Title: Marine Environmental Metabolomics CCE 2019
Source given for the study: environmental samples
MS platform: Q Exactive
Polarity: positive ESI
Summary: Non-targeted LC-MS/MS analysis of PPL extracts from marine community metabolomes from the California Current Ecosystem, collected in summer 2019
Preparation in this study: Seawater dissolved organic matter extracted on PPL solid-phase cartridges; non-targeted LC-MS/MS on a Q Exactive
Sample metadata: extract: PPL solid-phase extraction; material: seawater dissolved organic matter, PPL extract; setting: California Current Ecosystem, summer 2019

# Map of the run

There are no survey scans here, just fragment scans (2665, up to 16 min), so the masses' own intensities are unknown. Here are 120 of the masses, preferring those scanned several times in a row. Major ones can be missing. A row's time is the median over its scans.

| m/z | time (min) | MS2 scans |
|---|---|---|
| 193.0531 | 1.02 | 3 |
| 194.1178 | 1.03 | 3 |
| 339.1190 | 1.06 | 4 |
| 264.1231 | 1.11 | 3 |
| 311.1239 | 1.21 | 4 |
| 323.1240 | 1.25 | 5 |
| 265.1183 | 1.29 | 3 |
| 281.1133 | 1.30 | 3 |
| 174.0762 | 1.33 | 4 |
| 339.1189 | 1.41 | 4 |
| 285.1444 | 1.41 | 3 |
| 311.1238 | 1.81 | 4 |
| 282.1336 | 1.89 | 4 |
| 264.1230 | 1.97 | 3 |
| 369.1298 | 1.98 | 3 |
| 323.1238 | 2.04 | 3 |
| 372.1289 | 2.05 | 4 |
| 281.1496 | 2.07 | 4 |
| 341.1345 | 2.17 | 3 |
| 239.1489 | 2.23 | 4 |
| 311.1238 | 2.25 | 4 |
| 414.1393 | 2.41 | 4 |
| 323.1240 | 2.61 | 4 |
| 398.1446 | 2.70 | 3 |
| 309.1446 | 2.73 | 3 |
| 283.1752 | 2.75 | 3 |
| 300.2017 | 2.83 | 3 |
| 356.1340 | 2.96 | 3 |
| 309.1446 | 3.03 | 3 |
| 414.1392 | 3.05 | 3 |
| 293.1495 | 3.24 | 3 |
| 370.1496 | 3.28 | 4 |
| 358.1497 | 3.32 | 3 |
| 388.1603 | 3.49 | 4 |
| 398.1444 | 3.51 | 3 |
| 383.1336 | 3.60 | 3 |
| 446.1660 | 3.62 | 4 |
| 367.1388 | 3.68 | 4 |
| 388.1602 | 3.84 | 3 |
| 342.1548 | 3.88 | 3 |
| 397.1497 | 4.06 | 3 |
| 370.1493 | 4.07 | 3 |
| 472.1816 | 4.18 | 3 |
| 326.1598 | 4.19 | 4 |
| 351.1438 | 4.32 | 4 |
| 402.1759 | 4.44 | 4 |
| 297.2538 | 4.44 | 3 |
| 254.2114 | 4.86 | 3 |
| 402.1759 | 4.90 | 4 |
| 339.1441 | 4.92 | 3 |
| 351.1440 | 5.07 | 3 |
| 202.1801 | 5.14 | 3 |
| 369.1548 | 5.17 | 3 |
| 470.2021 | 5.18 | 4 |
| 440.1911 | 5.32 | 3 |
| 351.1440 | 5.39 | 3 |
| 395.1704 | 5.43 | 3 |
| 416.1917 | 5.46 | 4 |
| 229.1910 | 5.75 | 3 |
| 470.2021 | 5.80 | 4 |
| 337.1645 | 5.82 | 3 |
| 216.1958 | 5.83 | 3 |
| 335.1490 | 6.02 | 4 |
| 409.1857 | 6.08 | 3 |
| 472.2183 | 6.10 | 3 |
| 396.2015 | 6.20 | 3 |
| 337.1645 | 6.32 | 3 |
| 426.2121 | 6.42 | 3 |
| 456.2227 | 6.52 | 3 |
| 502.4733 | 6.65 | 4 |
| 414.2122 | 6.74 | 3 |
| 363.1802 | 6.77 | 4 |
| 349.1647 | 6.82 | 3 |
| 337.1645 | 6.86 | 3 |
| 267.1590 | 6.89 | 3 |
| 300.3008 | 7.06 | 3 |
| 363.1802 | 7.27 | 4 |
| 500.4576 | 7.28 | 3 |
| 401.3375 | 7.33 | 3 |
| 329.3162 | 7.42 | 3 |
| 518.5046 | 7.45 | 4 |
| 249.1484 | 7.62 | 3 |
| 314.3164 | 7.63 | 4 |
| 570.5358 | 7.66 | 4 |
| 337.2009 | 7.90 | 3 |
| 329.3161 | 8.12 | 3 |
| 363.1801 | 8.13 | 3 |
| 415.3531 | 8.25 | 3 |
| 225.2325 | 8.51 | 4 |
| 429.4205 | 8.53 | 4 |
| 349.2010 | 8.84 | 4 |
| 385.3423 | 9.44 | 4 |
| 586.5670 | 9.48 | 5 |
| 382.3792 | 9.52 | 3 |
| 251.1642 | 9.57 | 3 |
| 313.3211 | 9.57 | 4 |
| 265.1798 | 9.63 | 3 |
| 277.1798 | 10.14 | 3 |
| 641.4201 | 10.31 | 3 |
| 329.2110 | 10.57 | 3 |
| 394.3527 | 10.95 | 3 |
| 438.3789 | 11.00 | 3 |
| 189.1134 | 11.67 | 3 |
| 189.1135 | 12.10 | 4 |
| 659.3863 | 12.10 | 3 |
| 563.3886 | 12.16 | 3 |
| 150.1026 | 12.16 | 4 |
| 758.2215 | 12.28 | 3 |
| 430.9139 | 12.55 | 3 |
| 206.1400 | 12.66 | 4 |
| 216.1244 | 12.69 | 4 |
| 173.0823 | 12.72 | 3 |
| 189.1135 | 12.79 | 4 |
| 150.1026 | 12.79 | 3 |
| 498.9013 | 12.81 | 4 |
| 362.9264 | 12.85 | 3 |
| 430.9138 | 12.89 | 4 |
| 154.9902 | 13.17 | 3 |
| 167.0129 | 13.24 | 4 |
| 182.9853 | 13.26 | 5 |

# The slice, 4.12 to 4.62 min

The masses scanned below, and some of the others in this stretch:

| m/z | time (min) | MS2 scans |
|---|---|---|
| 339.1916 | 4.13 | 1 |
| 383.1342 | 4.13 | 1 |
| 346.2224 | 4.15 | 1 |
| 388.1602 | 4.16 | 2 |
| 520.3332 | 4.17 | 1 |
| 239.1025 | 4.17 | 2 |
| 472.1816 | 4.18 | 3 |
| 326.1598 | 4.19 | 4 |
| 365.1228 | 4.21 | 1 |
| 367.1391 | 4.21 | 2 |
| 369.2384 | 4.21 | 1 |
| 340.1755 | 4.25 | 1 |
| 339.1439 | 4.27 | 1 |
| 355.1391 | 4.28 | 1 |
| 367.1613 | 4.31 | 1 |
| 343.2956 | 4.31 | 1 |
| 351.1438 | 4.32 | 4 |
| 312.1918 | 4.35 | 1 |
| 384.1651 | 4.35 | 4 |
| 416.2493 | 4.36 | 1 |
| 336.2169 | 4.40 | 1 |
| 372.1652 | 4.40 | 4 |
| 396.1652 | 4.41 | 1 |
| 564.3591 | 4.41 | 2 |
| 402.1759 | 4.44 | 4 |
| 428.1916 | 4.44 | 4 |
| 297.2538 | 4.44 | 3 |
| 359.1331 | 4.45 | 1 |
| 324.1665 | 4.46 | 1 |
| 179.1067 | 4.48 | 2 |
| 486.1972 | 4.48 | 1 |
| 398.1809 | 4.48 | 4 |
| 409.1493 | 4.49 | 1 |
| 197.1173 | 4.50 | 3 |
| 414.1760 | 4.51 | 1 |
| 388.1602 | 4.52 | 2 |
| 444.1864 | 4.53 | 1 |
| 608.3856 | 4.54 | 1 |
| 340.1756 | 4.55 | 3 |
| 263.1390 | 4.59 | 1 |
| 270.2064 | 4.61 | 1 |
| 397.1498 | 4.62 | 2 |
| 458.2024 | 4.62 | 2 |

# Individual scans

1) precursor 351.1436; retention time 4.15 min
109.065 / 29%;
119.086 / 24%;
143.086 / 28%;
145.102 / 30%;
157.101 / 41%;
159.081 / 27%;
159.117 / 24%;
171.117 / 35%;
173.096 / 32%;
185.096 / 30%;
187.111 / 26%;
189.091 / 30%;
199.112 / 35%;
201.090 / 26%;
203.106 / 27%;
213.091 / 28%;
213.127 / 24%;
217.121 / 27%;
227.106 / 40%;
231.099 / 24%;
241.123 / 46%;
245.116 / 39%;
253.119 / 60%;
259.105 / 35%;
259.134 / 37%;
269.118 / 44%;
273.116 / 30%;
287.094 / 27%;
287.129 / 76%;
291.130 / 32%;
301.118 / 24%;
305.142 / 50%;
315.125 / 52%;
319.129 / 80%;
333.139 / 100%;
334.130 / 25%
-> Mass differences fit 2 H2O to 315.125, CH2O2 + H2O to 287.129, C6H10O5 to 189.091. Small ions: 173.096 C12H13O+, 159.117 C12H15+, 159.081 C11H11O+, 157.101 C12H13+, 143.086 C11H11+, 119.086 C9H11+, 109.065 C7H9O+.

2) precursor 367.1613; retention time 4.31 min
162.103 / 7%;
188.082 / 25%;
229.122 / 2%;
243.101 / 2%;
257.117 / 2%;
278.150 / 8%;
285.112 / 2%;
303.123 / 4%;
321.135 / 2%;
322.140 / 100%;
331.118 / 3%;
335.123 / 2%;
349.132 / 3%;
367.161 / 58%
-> Best ion formula, uncertain: C16H23N4O6+. Estimated probability 0.76.
Annotated peaks:
- m/z 162.103 C9H12N3+
- m/z 188.082 C10H10N3O+
- m/z 278.150 C14H20N3O3+ (loss of C2H3NO3)
- m/z 322.140 C15H20N3O5+ (loss of CH3NO)
- m/z 367.161 C16H23N4O6+ (precursor)

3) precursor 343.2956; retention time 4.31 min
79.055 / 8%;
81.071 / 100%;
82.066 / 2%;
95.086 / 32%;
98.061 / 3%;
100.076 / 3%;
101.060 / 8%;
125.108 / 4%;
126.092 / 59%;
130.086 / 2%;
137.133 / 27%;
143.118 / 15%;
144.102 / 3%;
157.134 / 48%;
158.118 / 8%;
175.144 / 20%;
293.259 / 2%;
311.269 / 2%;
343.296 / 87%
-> Composition C19H39N2O3+; not identified further. Estimated probability 0.99.
Annotated peaks:
- m/z 79.055 C6H7+
- m/z 81.071 C6H9+
- m/z 95.086 C7H11+
- m/z 101.060 C5H9O2+
- m/z 125.108 C7H13N2+
- m/z 126.092 C7H12NO+
- m/z 137.133 C10H17+
- m/z 143.118 C7H15N2O+
- m/z 157.134 C8H17N2O+
- m/z 158.118 C8H16NO2+
- m/z 175.144 C8H19N2O2+
- m/z 343.296 C19H39N2O3+ (precursor)

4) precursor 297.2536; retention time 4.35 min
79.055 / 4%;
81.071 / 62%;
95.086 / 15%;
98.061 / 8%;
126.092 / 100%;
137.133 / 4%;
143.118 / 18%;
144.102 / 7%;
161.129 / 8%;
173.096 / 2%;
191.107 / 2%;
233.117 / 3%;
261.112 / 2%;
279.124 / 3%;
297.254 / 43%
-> Best ion formula, uncertain: C17H33N2O2+. Estimated probability 0.79.
Annotated peaks:
- m/z 81.071 C6H9+
- m/z 95.086 C7H11+
- m/z 98.061 C5H8NO+
- m/z 126.092 C7H12NO+
- m/z 137.133 C10H17+
- m/z 143.118 C7H15N2O+
- m/z 144.102 C7H14NO2+
- m/z 161.129 C7H17N2O2+
- m/z 297.254 C17H33N2O2+ (precursor)

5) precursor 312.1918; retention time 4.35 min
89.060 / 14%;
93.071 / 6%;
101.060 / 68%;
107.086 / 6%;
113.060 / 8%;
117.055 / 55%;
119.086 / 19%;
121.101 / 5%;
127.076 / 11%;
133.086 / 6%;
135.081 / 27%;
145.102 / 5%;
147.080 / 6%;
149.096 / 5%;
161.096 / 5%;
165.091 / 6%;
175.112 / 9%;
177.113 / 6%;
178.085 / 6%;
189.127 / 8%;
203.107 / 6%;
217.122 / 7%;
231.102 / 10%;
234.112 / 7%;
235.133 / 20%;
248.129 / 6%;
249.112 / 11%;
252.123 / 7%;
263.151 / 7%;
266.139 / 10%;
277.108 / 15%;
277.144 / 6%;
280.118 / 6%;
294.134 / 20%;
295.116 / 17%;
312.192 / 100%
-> Small ions: 149.096 C10H13O+, 147.080 C10H11O+, 135.081 C9H11O+, 133.086 C6H13O3+, 127.076 C7H11O2+, 121.101 C9H13+, 119.086 C9H11+, 117.055 C5H9O3+, 113.060 C6H9O2+, 107.086 C8H11+, 101.060 C5H9O2+, 93.071 C7H9+, 89.060 C4H9O2+. Commonly read as 89.060 (polyethylene glycol unit), though other structures fit. Candidate ion formulas, none certain: C15H26N3O4+, score 0.42.

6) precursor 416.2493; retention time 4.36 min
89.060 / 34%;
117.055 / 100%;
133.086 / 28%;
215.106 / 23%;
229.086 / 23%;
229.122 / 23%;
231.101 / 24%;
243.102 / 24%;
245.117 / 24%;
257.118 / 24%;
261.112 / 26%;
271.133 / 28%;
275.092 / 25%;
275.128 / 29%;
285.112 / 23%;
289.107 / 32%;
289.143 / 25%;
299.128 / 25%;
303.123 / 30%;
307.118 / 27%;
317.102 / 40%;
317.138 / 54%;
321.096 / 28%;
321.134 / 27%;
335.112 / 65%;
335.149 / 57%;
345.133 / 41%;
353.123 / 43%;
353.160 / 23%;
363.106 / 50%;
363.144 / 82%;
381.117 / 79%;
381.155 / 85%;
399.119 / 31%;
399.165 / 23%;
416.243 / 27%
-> Ion C17H38NO10+, likely [M+NH4]+ of C17H34O10; structure open. Much of the strong signal is not assigned to this ion.

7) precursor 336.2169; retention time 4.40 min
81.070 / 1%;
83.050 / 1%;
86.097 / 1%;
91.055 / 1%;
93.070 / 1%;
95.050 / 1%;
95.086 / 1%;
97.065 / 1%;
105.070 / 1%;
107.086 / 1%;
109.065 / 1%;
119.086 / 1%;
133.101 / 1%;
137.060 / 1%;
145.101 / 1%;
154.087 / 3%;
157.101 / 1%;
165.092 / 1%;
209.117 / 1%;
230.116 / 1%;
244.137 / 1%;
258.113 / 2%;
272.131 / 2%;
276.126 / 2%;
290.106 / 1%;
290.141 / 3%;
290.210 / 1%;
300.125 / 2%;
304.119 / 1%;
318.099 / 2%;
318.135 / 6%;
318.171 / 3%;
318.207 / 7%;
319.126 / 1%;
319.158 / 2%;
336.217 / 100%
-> Best ion formula, uncertain: C19H30NO4+. This scan alone may not settle the call. Estimated probability 0.71.
Annotated peaks:
- m/z 81.070 C6H9+
- m/z 83.050 C5H7O+
- m/z 86.097 C5H12N+
- m/z 91.055 C7H7+
- m/z 93.070 C7H9+
- m/z 95.050 C6H7O+
- m/z 95.086 C7H11+
- m/z 97.065 C6H9O+
- m/z 105.070 C8H9+
- m/z 107.086 C8H11+
- m/z 109.065 C7H9O+
- m/z 119.086 C9H11+
- m/z 133.101 C10H13+
- m/z 137.060 C8H9O2+
- m/z 154.087 C8H12NO2+
- m/z 157.101 C12H13+
- m/z 165.092 C10H13O2+
- m/z 209.117 C12H17O3+
- m/z 318.207 C19H28NO3+ (loss of H2O)
- m/z 336.217 C19H30NO4+ (precursor)

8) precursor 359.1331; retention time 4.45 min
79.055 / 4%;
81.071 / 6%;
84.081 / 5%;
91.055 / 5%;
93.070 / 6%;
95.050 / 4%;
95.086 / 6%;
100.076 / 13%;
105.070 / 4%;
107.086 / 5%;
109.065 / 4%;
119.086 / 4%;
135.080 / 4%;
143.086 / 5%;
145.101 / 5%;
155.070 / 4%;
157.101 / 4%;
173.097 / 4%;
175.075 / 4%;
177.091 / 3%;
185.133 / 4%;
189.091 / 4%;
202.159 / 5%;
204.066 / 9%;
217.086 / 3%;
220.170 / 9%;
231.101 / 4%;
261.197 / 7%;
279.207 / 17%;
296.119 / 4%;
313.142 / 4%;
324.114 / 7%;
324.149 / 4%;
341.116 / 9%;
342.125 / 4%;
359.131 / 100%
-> Small ions: 143.086 C11H11+, 135.080 C9H11O+, 119.086 C9H11+, 109.065 C7H9O+, 107.086 C8H11+, 105.070 C8H9+, 100.076 C5H10NO+, 95.086 C7H11+, 95.050 C6H7O+, 93.070 C7H9+, 91.055 C7H7+, 84.081 C5H10N+, 81.071 C6H9+, 79.055 C6H7+. Commonly read as 91.055 (benzyl or tropylium), 84.081 (lysine or pipecolate immonium), though other structures fit.

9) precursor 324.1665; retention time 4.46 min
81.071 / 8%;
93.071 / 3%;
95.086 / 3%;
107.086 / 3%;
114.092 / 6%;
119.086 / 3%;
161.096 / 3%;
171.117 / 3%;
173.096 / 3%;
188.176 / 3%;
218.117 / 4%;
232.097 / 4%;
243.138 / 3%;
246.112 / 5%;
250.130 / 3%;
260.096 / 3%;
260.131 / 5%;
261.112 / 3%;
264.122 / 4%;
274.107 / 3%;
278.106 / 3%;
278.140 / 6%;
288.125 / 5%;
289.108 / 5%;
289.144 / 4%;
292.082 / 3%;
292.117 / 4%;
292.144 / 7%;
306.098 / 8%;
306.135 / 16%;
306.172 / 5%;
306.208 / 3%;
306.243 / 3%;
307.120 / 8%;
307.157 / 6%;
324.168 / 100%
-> Small ions: 119.086 C9H11+, 114.092 C6H12NO+, 107.086 C8H11+, 95.086 C7H11+, 93.071 C7H9+, 81.071 C6H9+.

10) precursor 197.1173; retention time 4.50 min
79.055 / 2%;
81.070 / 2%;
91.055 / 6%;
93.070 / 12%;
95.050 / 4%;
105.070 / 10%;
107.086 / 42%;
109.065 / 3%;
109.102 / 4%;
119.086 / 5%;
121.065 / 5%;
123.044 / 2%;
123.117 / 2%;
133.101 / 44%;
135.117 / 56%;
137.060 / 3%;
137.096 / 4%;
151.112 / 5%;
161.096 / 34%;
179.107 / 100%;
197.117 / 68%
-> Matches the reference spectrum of Loliolide. Formula C11H16O3, ion [M+H]+, structure CC1(C)CC(O)CC2(C)OC(=O)C=C12. Stereochemistry is not determined. (Organoheterocyclic compounds / Benzofurans).
Annotated peaks:
- m/z 79.055 C6H7+
- m/z 81.070 C6H9+
- m/z 91.055 C7H7+
- m/z 93.070 C7H9+
- m/z 95.050 C6H7O+
- m/z 105.070 C8H9+ (loss of C3H8O3)
- m/z 107.086 C8H11+ (loss of C3H6O3)
- m/z 109.065 C7H9O+ (loss of C4H8O2)
- m/z 109.102 C8H13+ (loss of C3H4O3)
- m/z 119.086 C9H11+ (loss of C2H6O3)
- m/z 121.065 C8H9O+ (loss of C3H8O2)
- m/z 123.044 C7H7O2+ (loss of C4H10O)
- m/z 123.117 C9H15+ (loss of C2H2O3)
- m/z 133.101 C10H13+ (loss of CH2O2 + H2O)
- m/z 135.117 C10H15+ (loss of CH2O3)
- m/z 137.060 C8H9O2+ (loss of C3H8O)
- m/z 137.096 C9H13O+ (loss of C2H4O2)
- m/z 151.112 C10H15O+ (loss of CH2O2)
- m/z 161.096 C11H13O+ (loss of 2 H2O)
- m/z 179.107 C11H15O2+ (loss of H2O)
- m/z 197.117 C11H17O3+ (precursor)

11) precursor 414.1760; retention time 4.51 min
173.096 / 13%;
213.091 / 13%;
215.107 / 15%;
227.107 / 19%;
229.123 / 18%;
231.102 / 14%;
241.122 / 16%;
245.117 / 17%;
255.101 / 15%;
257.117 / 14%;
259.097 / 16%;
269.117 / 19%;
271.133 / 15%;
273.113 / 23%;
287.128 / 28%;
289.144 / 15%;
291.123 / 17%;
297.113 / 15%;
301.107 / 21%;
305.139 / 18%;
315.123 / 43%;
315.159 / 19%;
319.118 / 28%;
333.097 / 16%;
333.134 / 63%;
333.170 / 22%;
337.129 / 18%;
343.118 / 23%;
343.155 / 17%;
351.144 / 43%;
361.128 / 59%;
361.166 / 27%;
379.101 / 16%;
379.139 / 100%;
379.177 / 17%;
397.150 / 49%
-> Ion C19H28NO9+, likely [M+NH4]+ of C19H24O9; structure open. Estimated probability 0.99.
Annotated peaks:
- m/z 173.096 C12H13O+
- m/z 213.091 C14H13O2+
- m/z 215.107 C14H15O2+
- m/z 227.107 C15H15O2+
- m/z 229.123 C15H17O2+
- m/z 231.102 C14H15O3+
- m/z 245.117 C15H17O3+
- m/z 257.117 C16H17O3+
- m/z 269.117 C17H17O3+
- m/z 271.133 C17H19O3+
- m/z 273.113 C16H17O4+
- m/z 287.128 C17H19O4+
- m/z 289.144 C17H21O4+
- m/z 291.123 C16H19O5+
- m/z 297.113 C18H17O4+
- m/z 301.107 C17H17O5+
- m/z 305.139 C17H21O5+
- m/z 315.123 C18H19O5+
- m/z 319.118 C17H19O6+
- m/z 333.134 C18H21O6+
- m/z 337.129 C17H21O7+ (loss of C2H7NO2)
- m/z 343.118 C19H19O6+
- m/z 351.144 C18H23O7+ (loss of CH5NO2)
- m/z 379.139 C19H23O8+ (loss of H2O + NH3)
- m/z 397.150 C19H25O9+ (loss of NH3)

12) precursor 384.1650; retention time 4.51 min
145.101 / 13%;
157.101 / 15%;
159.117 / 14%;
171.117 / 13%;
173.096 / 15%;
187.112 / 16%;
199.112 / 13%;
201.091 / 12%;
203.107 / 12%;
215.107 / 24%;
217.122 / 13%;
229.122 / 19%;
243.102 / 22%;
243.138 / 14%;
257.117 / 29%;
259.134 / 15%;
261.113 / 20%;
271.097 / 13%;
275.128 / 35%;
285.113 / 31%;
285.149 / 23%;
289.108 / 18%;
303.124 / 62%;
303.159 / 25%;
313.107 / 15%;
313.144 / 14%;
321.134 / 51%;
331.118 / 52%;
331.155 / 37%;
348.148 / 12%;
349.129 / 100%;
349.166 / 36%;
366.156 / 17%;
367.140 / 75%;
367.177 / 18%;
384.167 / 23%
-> Composition C18H26NO8+; not identified further. Estimated probability 1.00.
Annotated peaks:
- m/z 157.101 C12H13+
- m/z 159.117 C12H15+
- m/z 171.117 C13H15+
- m/z 173.096 C12H13O+
- m/z 187.112 C13H15O+
- m/z 199.112 C14H15O+
- m/z 201.091 C13H13O2+
- m/z 203.107 C13H15O2+
- m/z 215.107 C14H15O2+
- m/z 217.122 C14H17O2+
- m/z 229.122 C15H17O2+
- m/z 243.102 C15H15O3+
- m/z 257.117 C16H17O3+
- m/z 259.134 C16H19O3+
- m/z 261.113 C15H17O4+
- m/z 271.097 C16H15O4+
- m/z 275.128 C16H19O4+
- m/z 285.113 C17H17O4+
- m/z 289.108 C16H17O5+
- m/z 303.124 C17H19O5+
- m/z 313.107 C18H17O5+
- m/z 321.134 C17H21O6+ (loss of CH5NO2)
- m/z 331.118 C18H19O6+ (loss of 2 H2O + NH3)
- m/z 349.129 C18H21O7+ (loss of H2O + NH3)
- m/z 366.156 C18H24NO7+ (loss of H2O)
- m/z 367.140 C18H23O8+ (loss of NH3)
- m/z 384.167 C18H26NO8+ (precursor)

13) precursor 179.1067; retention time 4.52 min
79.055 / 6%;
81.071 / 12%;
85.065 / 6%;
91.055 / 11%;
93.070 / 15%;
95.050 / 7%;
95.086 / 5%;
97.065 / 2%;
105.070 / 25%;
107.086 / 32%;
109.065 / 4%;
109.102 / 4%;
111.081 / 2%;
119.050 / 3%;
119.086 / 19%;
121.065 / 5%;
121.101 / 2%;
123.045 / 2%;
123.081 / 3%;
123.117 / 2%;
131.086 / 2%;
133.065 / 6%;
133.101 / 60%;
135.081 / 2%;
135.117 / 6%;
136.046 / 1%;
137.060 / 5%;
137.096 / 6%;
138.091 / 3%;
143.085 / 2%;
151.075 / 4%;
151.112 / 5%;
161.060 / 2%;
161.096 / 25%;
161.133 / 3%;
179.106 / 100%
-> Composition C11H15O2+; not identified further. Estimated probability 1.00.
Annotated peaks:
- m/z 79.055 C6H7+
- m/z 81.071 C6H9+ (loss of C5H6O2)
- m/z 85.065 C5H9O+ (loss of C6H6O)
- m/z 91.055 C7H7+ (loss of C4H8O2)
- m/z 93.070 C7H9+ (loss of C4H6O2)
- m/z 95.050 C6H7O+ (loss of C5H8O)
- m/z 95.086 C7H11+ (loss of C4H4O2)
- m/z 105.070 C8H9+ (loss of C3H6O2)
- m/z 107.086 C8H11+ (loss of C3H4O2)
- m/z 109.065 C7H9O+ (loss of C4H6O)
- m/z 109.102 C8H13+ (loss of C3H2O2)
- m/z 119.050 C8H7O+ (loss of C3H8O)
- m/z 119.086 C9H11+ (loss of C2H4O2)
- m/z 121.065 C8H9O+ (loss of C3H6O)
- m/z 123.081 C8H11O+ (loss of C3H4O)
- m/z 133.065 C9H9O+ (loss of C2H6O)
- m/z 133.101 C10H13+ (loss of CH2O2)
- m/z 135.117 C10H15+ (loss of CO2)
- m/z 137.060 C8H9O2+ (loss of C3H6)
- m/z 137.096 C9H13O+ (loss of C2H2O)
- m/z 151.075 C9H11O2+ (loss of C2H4)
- m/z 151.112 C10H15O+ (loss of CO)
- m/z 161.096 C11H13O+ (loss of H2O)
- m/z 179.106 C11H15O2+ (precursor)

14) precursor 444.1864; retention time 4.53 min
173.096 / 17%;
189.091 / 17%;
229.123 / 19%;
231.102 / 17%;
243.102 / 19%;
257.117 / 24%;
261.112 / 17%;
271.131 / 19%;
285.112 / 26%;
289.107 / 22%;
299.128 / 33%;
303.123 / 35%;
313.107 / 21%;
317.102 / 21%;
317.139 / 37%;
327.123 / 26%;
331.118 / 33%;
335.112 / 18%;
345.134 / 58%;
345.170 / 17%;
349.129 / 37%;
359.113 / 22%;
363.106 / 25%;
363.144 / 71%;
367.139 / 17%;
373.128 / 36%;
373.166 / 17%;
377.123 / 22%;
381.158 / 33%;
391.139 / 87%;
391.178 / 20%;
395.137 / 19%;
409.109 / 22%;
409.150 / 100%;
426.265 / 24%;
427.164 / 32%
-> Ion C20H30NO10+, likely [M+NH4]+ of C20H26O10; structure open. Estimated probability 0.98.
Annotated peaks:
- m/z 173.096 C12H13O+
- m/z 189.091 C12H13O2+
- m/z 229.123 C15H17O2+
- m/z 231.102 C14H15O3+
- m/z 243.102 C15H15O3+
- m/z 261.112 C15H17O4+
- m/z 285.112 C17H17O4+
- m/z 299.128 C18H19O4+
- m/z 303.123 C17H19O5+
- m/z 317.102 C17H17O6+
- m/z 317.139 C18H21O5+
- m/z 327.123 C19H19O5+
- m/z 331.118 C18H19O6+
- m/z 345.134 C19H21O6+
- m/z 349.129 C18H21O7+
- m/z 359.113 C19H19O7+
- m/z 363.144 C19H23O7+
- m/z 367.139 C18H23O8+ (loss of C2H7NO2)
- m/z 377.123 C19H21O8+
- m/z 409.150 C20H25O9+ (loss of H2O + NH3)

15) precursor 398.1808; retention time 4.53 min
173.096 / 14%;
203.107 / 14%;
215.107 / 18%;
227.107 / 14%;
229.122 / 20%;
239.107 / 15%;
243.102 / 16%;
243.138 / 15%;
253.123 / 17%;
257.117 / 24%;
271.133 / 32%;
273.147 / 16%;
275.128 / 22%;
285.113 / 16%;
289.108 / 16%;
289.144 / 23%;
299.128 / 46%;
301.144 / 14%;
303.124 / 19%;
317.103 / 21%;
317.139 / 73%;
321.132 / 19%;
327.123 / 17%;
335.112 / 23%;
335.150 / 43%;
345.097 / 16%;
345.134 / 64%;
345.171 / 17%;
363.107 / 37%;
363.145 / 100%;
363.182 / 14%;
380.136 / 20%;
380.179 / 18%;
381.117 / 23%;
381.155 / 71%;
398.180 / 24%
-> Ion C19H28NO8+, likely [M+NH4]+ of C19H24O8; structure open. Estimated probability 0.98.
Annotated peaks:
- m/z 173.096 C12H13O+
- m/z 203.107 C13H15O2+
- m/z 215.107 C14H15O2+
- m/z 229.122 C15H17O2+
- m/z 239.107 C16H15O2+
- m/z 243.138 C16H19O2+
- m/z 253.123 C17H17O2+
- m/z 257.117 C16H17O3+
- m/z 271.133 C17H19O3+
- m/z 275.128 C16H19O4+
- m/z 285.113 C17H17O4+
- m/z 289.108 C16H17O5+
- m/z 289.144 C17H21O4+
- m/z 299.128 C18H19O4+
- m/z 301.144 C18H21O4+
- m/z 303.124 C17H19O5+
- m/z 317.103 C17H17O6+
- m/z 317.139 C18H21O5+
- m/z 327.123 C19H19O5+
- m/z 335.150 C18H23O6+ (loss of CH5NO2)
- m/z 345.134 C19H21O6+ (loss of 2 H2O + NH3)
- m/z 363.145 C19H23O7+ (loss of H2O + NH3)
- m/z 381.155 C19H25O8+ (loss of NH3)
- m/z 398.180 C19H28NO8+ (precursor)

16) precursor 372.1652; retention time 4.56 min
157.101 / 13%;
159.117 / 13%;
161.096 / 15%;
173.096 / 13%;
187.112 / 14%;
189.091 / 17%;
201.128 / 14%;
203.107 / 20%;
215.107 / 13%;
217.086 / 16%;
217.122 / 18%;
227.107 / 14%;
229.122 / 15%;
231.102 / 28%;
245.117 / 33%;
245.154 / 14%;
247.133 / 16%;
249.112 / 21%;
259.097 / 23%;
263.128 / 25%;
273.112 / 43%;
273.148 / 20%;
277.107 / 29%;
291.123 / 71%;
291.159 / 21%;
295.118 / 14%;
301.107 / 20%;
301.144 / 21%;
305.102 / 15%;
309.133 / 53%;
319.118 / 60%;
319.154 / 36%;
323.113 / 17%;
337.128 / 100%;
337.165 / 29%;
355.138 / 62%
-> Ion C17H26NO8+, likely [M+NH4]+ of C17H22O8; structure open. Estimated probability 0.97.
Annotated peaks:
- m/z 157.101 C12H13+
- m/z 159.117 C12H15+
- m/z 161.096 C11H13O+
- m/z 173.096 C12H13O+
- m/z 187.112 C13H15O+
- m/z 189.091 C12H13O2+
- m/z 201.128 C14H17O+
- m/z 203.107 C13H15O2+
- m/z 215.107 C14H15O2+
- m/z 217.122 C14H17O2+
- m/z 227.107 C15H15O2+
- m/z 231.102 C14H15O3+
- m/z 245.117 C15H17O3+
- m/z 245.154 C16H21O2+
- m/z 247.133 C15H19O3+
- m/z 249.112 C14H17O4+
- m/z 259.097 C15H15O4+
- m/z 263.128 C15H19O4+
- m/z 273.112 C16H17O4+
- m/z 277.107 C15H17O5+
- m/z 291.123 C16H19O5+
- m/z 295.118 C15H19O6+ (loss of C2H7NO2)
- m/z 301.107 C17H17O5+
- m/z 305.102 C16H17O6+
- m/z 319.118 C17H19O6+ (loss of 2 H2O + NH3)
- m/z 323.113 C16H19O7+
- m/z 337.128 C17H21O7+ (loss of H2O + NH3)

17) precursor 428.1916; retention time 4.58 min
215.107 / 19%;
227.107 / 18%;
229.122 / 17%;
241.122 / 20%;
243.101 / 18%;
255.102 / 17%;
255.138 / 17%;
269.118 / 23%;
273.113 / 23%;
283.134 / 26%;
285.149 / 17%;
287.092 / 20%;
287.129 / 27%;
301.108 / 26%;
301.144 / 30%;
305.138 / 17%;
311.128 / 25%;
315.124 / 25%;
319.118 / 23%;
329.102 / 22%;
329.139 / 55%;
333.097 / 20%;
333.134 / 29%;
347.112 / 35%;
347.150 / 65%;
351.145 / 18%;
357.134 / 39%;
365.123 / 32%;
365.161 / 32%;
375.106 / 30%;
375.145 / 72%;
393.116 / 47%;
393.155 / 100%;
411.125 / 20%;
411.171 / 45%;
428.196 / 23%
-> Ion C20H30NO9+, likely [M+NH4]+ of C20H26O9; structure open. Estimated probability 0.98.
Annotated peaks:
- m/z 215.107 C14H15O2+
- m/z 227.107 C15H15O2+
- m/z 229.122 C15H17O2+
- m/z 255.138 C17H19O2+
- m/z 269.118 C17H17O3+
- m/z 283.134 C18H19O3+
- m/z 285.149 C18H21O3+
- m/z 287.129 C17H19O4+
- m/z 301.108 C17H17O5+
- m/z 301.144 C18H21O4+
- m/z 305.138 C17H21O5+
- m/z 311.128 C19H19O4+
- m/z 315.124 C18H19O5+
- m/z 319.118 C17H19O6+
- m/z 329.139 C19H21O5+
- m/z 333.097 C17H17O7+
- m/z 333.134 C18H21O6+
- m/z 347.150 C19H23O6+
- m/z 351.145 C18H23O7+ (loss of C2H7NO2)
- m/z 357.134 C20H21O6+
- m/z 365.161 C19H25O7+ (loss of CH5NO2)
- m/z 375.145 C20H23O7+ (loss of 2 H2O + NH3)
- m/z 393.155 C20H25O8+ (loss of H2O + NH3)
- m/z 428.196 C20H30NO9+ (precursor)

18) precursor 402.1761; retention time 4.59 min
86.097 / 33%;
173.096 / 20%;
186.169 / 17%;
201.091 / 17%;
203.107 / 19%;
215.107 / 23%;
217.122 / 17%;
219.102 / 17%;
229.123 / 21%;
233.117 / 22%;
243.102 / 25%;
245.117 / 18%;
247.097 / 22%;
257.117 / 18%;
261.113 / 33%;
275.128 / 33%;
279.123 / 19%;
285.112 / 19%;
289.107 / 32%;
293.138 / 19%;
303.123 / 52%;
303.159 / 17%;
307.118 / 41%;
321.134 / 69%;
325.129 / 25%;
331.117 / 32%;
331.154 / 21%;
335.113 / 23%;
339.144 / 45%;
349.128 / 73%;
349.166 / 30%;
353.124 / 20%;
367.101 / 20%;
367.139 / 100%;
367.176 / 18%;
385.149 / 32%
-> Composition C18H28NO9+; not identified further. Estimated probability 1.00.
Annotated peaks:
- m/z 173.096 C12H13O+
- m/z 201.091 C13H13O2+
- m/z 203.107 C13H15O2+
- m/z 215.107 C14H15O2+
- m/z 219.102 C13H15O3+
- m/z 229.123 C15H17O2+
- m/z 243.102 C15H15O3+
- m/z 261.113 C15H17O4+
- m/z 275.128 C16H19O4+
- m/z 279.123 C15H19O5+
- m/z 285.112 C17H17O4+
- m/z 289.107 C16H17O5+
- m/z 293.138 C16H21O5+
- m/z 303.123 C17H19O5+
- m/z 307.118 C16H19O6+
- m/z 321.134 C17H21O6+
- m/z 325.129 C16H21O7+ (loss of C2H7NO2)
- m/z 335.113 C17H19O7+
- m/z 339.144 C17H23O7+ (loss of CH5NO2)
- m/z 353.124 C17H21O8+
- m/z 367.139 C18H23O8+ (loss of H2O + NH3)
- m/z 385.149 C18H25O9+ (loss of NH3)

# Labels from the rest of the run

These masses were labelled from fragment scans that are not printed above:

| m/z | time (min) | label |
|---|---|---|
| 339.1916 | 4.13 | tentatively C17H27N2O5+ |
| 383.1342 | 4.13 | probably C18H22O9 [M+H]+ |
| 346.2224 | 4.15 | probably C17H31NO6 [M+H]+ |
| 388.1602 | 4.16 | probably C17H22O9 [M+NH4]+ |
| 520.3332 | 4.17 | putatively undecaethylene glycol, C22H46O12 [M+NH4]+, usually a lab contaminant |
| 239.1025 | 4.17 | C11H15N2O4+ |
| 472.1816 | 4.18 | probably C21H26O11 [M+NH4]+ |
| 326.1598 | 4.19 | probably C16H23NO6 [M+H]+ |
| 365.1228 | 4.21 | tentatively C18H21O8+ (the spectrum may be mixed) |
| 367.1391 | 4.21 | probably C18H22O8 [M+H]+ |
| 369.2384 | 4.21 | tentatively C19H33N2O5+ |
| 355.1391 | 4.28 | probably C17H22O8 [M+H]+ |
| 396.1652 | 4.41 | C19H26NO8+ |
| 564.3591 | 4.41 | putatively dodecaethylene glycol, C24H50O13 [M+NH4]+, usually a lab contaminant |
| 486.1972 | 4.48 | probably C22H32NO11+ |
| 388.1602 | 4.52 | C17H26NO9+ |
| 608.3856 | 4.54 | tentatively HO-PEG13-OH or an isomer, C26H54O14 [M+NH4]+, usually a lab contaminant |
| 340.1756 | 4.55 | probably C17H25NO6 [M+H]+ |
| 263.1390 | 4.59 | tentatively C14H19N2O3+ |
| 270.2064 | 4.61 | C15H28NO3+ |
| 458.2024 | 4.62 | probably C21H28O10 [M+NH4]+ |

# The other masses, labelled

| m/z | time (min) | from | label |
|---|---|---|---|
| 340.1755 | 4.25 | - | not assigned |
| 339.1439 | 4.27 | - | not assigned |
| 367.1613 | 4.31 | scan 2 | tentatively C16H23N4O6+ |
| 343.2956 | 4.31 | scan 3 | C19H39N2O3+ |
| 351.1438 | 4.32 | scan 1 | not assigned |
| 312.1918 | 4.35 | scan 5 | not assigned |
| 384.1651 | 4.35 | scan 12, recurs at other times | C18H26NO8+ (perhaps background, or a peak's tail) |
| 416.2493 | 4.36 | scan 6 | probably C17H34O10 [M+NH4]+ (the spectrum may be mixed) |
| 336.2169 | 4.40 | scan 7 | tentatively C19H30NO4+ |
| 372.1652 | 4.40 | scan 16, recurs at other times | probably C17H22O8 [M+NH4]+ (perhaps background, or a peak's tail) |
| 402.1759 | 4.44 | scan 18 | C18H28NO9+ |
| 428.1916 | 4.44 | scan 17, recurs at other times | probably C20H26O9 [M+NH4]+ (perhaps background, or a peak's tail) |
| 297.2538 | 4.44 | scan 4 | tentatively C17H33N2O2+ |
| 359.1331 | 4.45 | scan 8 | not assigned |
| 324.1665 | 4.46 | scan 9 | not assigned |
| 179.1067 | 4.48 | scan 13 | C11H15O2+ |
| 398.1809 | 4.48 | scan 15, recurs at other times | probably C19H24O8 [M+NH4]+ (perhaps background, or a peak's tail) |
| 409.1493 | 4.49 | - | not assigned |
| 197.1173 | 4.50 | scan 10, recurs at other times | putatively Loliolide, C11H16O3 [M+H]+ (perhaps background, or a peak's tail) |
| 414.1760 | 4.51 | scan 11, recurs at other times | probably C19H24O9 [M+NH4]+ (perhaps background, or a peak's tail) |
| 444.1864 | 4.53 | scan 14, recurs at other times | probably C20H26O10 [M+NH4]+ (perhaps background, or a peak's tail) |
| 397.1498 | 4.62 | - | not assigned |